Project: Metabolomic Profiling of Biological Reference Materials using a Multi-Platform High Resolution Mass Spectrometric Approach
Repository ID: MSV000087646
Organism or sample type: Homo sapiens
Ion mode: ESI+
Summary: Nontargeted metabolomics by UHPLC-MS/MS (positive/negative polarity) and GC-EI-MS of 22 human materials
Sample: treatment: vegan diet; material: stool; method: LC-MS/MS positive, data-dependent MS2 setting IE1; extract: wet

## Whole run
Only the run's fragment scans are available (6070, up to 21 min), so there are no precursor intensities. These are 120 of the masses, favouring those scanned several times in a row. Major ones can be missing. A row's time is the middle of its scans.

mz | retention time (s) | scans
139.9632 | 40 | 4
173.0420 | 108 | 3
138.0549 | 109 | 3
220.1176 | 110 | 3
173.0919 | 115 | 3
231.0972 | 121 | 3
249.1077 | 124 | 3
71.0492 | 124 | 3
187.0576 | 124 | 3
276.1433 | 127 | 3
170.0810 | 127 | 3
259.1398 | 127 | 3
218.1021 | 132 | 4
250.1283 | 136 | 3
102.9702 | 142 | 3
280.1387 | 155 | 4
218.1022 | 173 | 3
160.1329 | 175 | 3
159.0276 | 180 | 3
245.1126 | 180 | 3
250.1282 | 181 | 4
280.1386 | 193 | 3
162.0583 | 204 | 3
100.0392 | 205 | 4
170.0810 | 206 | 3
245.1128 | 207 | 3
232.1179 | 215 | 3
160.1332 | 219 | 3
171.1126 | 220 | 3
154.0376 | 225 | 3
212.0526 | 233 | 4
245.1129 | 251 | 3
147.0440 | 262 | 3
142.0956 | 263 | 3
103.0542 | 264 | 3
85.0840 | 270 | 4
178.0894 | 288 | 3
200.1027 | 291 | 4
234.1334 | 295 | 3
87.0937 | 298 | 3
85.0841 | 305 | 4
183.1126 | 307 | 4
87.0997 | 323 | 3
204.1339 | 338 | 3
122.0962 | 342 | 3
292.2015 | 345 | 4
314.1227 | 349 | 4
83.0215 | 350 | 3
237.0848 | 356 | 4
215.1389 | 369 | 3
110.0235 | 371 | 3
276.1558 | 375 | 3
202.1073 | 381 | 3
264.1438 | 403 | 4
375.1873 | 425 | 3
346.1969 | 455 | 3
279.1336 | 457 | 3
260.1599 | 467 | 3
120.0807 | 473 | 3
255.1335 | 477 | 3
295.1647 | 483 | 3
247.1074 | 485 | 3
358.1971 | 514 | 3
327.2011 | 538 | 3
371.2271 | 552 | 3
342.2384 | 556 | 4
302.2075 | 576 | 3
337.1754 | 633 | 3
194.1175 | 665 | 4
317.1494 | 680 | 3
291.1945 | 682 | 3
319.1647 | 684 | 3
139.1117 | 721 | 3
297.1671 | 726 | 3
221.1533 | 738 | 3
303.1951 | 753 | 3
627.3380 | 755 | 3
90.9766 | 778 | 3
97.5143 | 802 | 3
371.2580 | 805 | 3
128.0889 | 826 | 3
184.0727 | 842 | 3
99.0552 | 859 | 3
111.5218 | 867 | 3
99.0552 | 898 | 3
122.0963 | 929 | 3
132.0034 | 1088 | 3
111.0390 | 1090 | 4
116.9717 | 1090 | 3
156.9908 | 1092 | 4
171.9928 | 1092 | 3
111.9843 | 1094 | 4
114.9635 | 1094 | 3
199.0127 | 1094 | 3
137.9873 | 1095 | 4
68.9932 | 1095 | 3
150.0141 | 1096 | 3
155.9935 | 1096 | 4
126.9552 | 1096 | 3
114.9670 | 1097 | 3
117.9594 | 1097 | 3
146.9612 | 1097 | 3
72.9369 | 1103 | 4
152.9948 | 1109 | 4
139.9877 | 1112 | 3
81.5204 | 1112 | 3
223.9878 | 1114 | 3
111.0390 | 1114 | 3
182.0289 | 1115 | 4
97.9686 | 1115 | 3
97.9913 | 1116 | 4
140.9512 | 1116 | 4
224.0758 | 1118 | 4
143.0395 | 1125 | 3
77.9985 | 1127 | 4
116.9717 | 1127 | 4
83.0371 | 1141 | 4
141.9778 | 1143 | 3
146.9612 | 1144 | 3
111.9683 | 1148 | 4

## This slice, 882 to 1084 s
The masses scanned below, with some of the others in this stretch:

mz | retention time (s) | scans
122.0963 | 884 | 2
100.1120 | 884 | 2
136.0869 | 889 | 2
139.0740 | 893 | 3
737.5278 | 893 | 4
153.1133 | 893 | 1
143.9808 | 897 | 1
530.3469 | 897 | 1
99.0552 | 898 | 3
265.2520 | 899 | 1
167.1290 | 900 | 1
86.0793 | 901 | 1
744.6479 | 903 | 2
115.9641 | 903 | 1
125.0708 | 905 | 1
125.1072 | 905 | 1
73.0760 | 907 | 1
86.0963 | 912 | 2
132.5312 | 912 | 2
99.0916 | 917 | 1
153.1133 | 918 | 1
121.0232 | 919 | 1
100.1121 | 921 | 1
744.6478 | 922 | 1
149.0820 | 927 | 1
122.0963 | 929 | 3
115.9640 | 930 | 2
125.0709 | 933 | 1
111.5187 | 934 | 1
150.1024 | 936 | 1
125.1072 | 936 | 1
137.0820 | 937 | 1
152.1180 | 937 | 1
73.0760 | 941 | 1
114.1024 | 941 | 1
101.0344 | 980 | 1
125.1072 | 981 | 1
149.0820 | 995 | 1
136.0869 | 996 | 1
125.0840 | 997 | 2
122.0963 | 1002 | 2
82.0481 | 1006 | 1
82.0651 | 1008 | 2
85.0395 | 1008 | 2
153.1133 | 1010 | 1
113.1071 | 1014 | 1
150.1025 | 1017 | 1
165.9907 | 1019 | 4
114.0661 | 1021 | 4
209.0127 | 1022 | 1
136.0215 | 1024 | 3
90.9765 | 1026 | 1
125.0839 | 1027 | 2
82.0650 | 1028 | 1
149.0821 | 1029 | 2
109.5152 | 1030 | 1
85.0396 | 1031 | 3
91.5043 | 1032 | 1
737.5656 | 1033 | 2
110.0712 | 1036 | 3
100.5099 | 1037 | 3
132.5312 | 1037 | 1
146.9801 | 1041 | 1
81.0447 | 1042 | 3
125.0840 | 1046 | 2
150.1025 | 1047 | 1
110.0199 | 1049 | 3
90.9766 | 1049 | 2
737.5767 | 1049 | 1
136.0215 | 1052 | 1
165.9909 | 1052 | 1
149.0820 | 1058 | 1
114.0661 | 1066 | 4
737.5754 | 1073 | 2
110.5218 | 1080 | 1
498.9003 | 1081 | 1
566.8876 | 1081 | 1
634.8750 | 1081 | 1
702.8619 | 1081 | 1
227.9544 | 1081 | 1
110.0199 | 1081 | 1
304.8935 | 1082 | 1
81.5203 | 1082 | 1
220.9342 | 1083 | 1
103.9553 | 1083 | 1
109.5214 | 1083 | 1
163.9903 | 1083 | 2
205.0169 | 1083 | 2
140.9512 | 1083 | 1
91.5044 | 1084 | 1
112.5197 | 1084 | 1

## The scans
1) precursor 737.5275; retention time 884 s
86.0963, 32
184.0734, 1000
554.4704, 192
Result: Ranked ion formulas (unconfirmed): C39H74N2NaO9+ 0.10. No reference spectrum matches.

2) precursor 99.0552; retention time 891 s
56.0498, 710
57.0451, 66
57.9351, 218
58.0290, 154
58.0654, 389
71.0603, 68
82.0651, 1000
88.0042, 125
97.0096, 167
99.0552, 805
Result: Ion C4H7N2O+, likely [M+H]+ of C4H6N2O; structure open.

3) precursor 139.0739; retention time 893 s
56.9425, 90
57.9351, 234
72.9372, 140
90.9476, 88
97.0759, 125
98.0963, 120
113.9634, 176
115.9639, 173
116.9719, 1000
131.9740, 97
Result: Reads as inorganic or metal-containing ion.

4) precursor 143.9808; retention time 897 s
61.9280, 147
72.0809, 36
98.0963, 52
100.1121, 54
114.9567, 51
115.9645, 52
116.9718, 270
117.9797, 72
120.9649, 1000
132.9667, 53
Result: Reads as inorganic or metal-containing ion.

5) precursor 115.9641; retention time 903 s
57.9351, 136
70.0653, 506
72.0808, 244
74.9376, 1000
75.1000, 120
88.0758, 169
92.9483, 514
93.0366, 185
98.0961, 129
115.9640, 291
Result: Reads as inorganic or metal-containing ion.

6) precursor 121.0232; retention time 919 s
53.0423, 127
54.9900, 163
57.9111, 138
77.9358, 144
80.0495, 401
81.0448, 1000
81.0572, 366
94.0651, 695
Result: Formula: undetermined. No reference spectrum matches.

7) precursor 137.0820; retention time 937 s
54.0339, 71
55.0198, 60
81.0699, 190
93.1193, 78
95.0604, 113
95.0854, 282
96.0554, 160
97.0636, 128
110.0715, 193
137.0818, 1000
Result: Ion formula C6H9N4+; adduct and structure open.

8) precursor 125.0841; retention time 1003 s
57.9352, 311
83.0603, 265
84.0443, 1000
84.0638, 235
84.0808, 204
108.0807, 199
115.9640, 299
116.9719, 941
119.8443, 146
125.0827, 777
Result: Low-mass fragments fit 108.0807 C7H10N+, 84.0808 C5H10N+, 84.0443 C4H6NO+, 83.0603 C4H7N2+. Formula: undetermined. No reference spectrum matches.

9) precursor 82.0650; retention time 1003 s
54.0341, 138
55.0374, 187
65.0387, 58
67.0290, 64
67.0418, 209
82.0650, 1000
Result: Ion C5H8N+, likely [M+H]+ of C5H7N; structure open.
Fragment ions: 82.0650 = precursor | 65.0387 = C5H5+ (loss of NH3) | 54.0341 = C3H4N+ (loss of C2H4)

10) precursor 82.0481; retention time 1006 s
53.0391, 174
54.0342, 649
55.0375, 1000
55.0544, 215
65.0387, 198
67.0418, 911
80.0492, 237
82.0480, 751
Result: Ion formula C4H5N2+; adduct and structure open. What was isolated is the M+1 isotope of that ion.

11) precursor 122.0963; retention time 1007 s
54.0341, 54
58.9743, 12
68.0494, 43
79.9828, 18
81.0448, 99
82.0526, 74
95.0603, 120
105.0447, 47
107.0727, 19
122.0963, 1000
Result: Ion C8H12N+, likely [M+H]+ of C8H11N; structure open.

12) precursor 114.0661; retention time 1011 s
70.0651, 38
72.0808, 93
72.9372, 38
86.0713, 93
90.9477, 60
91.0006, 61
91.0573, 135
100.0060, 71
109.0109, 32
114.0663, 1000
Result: Ion formula C4H8N3O+; adduct and structure open. A better scan would help confirm this.

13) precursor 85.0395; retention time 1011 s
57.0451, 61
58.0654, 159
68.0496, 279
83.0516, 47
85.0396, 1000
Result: Ion C3H5N2O+, likely [M+H]+ of C3H4N2O; structure open.

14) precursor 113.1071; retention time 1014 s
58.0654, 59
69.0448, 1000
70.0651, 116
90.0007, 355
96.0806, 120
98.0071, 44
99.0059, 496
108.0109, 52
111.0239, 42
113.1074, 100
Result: Ion C6H13N2+, likely [M+H]+ of C6H12N2; structure open.
Fragment ions: 113.1074 = precursor | 96.0806 = C6H10N+ (loss of NH3) | 70.0651 = C4H8N+ (loss of C2H5N) | 69.0448 = C3H5N2+ (loss of C3H8) | 58.0654 = C3H8N+ (loss of C3H5N)

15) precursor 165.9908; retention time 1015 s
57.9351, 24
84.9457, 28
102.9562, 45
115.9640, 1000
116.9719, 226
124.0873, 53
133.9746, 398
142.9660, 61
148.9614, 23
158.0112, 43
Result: Reads as inorganic or metal-containing ion.

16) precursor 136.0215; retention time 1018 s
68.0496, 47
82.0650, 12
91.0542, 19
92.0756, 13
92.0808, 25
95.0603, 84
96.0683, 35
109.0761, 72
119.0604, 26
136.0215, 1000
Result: Tentative composition C7H6NS+.

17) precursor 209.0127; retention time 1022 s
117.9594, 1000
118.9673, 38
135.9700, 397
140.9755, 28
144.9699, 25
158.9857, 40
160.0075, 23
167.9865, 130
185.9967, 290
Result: Reads as inorganic or metal-containing ion.

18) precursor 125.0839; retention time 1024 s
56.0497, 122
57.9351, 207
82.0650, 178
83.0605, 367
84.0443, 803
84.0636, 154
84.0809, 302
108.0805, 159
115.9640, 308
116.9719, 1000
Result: Low-mass fragments fit 108.0805 C7H10N+, 84.0809 C5H10N+, 84.0443 C4H6NO+, 83.0605 C4H7N2+, 82.0650 C5H8N+, 56.0497 C3H6N+. Formula: undetermined. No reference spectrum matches.

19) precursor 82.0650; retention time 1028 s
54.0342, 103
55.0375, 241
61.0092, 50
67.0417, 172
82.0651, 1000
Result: Ion formula C5H8N+; adduct and structure open. Possibly formed in the source.

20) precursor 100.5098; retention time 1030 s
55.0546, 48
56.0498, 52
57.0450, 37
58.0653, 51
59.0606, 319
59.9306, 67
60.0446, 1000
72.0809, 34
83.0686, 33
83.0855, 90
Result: Formula: undetermined. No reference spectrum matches.

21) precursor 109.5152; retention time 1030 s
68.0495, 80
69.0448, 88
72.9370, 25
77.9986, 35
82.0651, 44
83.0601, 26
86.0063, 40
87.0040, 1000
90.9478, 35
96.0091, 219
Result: Formula: undetermined. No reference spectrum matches.

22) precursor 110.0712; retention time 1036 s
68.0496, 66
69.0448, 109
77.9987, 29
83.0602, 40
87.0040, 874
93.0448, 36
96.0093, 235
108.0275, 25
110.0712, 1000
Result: Ion C5H8N3+, likely [M+H]+ of C5H7N3; structure open.

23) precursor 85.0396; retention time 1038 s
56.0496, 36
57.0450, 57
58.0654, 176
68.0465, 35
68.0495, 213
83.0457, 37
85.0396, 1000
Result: Tentative composition C3H5N2O+. A better scan would help confirm this.

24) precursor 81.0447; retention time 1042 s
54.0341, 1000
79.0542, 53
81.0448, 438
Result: Ion C4H5N2+, likely [M+H]+ of C4H4N2; structure open. A better scan would help confirm this.
Fragment ions: 81.0448 = precursor | 54.0341 = C3H4N+ (loss of HCN)

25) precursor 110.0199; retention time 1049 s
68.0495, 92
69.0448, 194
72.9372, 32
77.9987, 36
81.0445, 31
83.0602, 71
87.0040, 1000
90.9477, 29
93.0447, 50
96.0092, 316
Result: Reads as inorganic or metal-containing ion. A better scan would help confirm this.

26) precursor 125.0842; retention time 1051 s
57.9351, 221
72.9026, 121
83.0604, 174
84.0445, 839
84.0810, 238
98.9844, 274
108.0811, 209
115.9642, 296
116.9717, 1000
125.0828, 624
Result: Low-mass fragments fit 108.0811 C7H10N+, 84.0810 C5H10N+, 84.0445 C4H6NO+. Formula: undetermined. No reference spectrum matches.

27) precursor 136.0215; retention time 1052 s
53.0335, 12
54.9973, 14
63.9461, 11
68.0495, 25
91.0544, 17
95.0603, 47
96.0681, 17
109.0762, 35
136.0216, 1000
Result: Tentative composition C7H6NS+.

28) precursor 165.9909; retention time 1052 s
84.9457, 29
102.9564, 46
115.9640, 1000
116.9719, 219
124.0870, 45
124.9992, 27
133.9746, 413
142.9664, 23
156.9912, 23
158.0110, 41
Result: Reads as inorganic or metal-containing ion.

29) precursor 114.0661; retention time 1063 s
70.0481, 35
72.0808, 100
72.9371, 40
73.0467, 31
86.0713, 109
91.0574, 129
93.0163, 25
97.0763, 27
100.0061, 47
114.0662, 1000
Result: Ion formula C4H8N3O+; adduct and structure open.

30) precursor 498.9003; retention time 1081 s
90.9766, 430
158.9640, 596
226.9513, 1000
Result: Reads as salt cluster ion.

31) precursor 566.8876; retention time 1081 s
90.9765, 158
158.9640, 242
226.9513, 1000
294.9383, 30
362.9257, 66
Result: Reads as salt cluster ion.

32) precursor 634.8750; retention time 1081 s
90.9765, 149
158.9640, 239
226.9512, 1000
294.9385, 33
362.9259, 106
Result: Reads as salt cluster ion.

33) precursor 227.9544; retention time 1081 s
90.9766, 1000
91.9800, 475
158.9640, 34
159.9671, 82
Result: Reads as inorganic or metal-containing ion.

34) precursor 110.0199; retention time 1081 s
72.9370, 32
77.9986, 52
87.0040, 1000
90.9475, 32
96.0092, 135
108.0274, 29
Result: Reads as inorganic or metal-containing ion.

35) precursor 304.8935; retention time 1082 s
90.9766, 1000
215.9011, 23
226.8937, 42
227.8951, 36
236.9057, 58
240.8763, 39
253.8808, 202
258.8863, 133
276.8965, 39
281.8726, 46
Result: Reads as inorganic or metal-containing ion.

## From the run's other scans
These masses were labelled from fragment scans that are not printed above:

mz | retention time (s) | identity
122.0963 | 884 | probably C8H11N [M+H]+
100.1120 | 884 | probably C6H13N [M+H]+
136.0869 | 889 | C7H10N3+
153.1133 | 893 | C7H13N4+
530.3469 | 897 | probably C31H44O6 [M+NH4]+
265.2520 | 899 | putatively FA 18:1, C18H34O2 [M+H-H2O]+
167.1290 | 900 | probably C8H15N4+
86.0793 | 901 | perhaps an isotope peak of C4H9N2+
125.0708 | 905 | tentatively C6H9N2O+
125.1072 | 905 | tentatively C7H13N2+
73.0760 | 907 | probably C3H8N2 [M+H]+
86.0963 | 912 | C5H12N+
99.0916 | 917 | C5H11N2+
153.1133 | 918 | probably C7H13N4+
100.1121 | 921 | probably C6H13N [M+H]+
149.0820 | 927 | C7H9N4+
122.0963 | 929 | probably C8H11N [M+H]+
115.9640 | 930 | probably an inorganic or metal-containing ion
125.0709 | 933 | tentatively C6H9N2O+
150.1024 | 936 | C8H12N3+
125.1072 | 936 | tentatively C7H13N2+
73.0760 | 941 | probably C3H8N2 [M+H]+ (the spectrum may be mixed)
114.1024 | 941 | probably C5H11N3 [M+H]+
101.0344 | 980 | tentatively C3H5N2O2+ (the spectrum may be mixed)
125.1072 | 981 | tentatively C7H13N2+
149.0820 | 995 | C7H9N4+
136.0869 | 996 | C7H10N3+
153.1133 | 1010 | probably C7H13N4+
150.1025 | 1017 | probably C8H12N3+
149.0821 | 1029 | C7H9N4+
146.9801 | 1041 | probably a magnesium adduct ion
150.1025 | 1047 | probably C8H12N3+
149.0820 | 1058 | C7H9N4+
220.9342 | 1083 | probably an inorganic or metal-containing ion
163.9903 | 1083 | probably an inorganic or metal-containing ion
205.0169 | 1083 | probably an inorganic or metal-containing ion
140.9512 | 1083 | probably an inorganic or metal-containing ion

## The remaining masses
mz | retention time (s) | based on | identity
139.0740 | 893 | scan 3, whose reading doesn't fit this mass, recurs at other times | unknown (perhaps background, or a peak's tail)
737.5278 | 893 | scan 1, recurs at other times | unknown (perhaps background, or a peak's tail)
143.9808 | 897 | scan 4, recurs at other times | probably an inorganic or metal-containing ion (perhaps background, or a peak's tail)
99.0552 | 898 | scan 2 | probably C4H6N2O [M+H]+
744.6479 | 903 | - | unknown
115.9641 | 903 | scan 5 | probably an inorganic or metal-containing ion
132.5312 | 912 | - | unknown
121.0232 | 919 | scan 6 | unknown
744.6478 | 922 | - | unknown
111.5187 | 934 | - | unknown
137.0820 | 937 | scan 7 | probably C6H9N4+
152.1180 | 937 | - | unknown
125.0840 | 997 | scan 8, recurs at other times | unknown (perhaps background, or a peak's tail)
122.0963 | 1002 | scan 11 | probably C8H11N [M+H]+
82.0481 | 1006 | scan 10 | perhaps an isotope peak of C4H5N2+
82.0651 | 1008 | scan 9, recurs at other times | probably C5H7N [M+H]+ (perhaps background, or a peak's tail)
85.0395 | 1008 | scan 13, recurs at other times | probably C3H4N2O [M+H]+ (perhaps background, or a peak's tail)
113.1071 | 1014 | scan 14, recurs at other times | probably C6H12N2 [M+H]+ (perhaps background, or a peak's tail)
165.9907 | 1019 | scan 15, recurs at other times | probably an inorganic or metal-containing ion (perhaps background, or a peak's tail)
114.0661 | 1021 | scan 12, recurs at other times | probably C4H8N3O+ (perhaps background, or a peak's tail)
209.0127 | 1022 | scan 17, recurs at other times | probably an inorganic or metal-containing ion (perhaps background, or a peak's tail)
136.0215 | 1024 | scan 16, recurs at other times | tentatively C7H6NS+ (perhaps background, or a peak's tail)
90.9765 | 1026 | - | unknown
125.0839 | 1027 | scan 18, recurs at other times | unknown (perhaps background, or a peak's tail)
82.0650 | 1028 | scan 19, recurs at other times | probably C5H8N+ (perhaps background, or a peak's tail)
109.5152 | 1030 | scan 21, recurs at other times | unknown (perhaps background, or a peak's tail)
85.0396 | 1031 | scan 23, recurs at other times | tentatively C3H5N2O+ (perhaps background, or a peak's tail)
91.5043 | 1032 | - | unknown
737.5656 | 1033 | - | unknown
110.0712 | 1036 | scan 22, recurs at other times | probably C5H7N3 [M+H]+ (perhaps background, or a peak's tail)
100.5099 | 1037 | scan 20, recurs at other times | unknown (perhaps background, or a peak's tail)
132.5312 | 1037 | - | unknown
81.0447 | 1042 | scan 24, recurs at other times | probably C4H4N2 [M+H]+ (perhaps background, or a peak's tail)
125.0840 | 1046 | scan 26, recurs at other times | unknown (perhaps background, or a peak's tail)
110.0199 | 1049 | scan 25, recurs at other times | probably an inorganic or metal-containing ion (perhaps background, or a peak's tail)
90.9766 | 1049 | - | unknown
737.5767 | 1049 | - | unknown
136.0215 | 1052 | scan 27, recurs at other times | tentatively C7H6NS+ (perhaps background, or a peak's tail)
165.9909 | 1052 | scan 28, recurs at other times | probably an inorganic or metal-containing ion (perhaps background, or a peak's tail)
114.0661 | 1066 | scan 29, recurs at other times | probably C4H8N3O+ (perhaps background, or a peak's tail)
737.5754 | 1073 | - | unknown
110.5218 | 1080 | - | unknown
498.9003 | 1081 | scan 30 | probably a salt cluster ion
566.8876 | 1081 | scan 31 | probably a salt cluster ion
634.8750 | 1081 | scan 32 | probably a salt cluster ion
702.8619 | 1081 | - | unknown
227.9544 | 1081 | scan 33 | probably an inorganic or metal-containing ion
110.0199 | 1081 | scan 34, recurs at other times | probably an inorganic or metal-containing ion (perhaps background, or a peak's tail)
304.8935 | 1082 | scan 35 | probably an inorganic or metal-containing ion
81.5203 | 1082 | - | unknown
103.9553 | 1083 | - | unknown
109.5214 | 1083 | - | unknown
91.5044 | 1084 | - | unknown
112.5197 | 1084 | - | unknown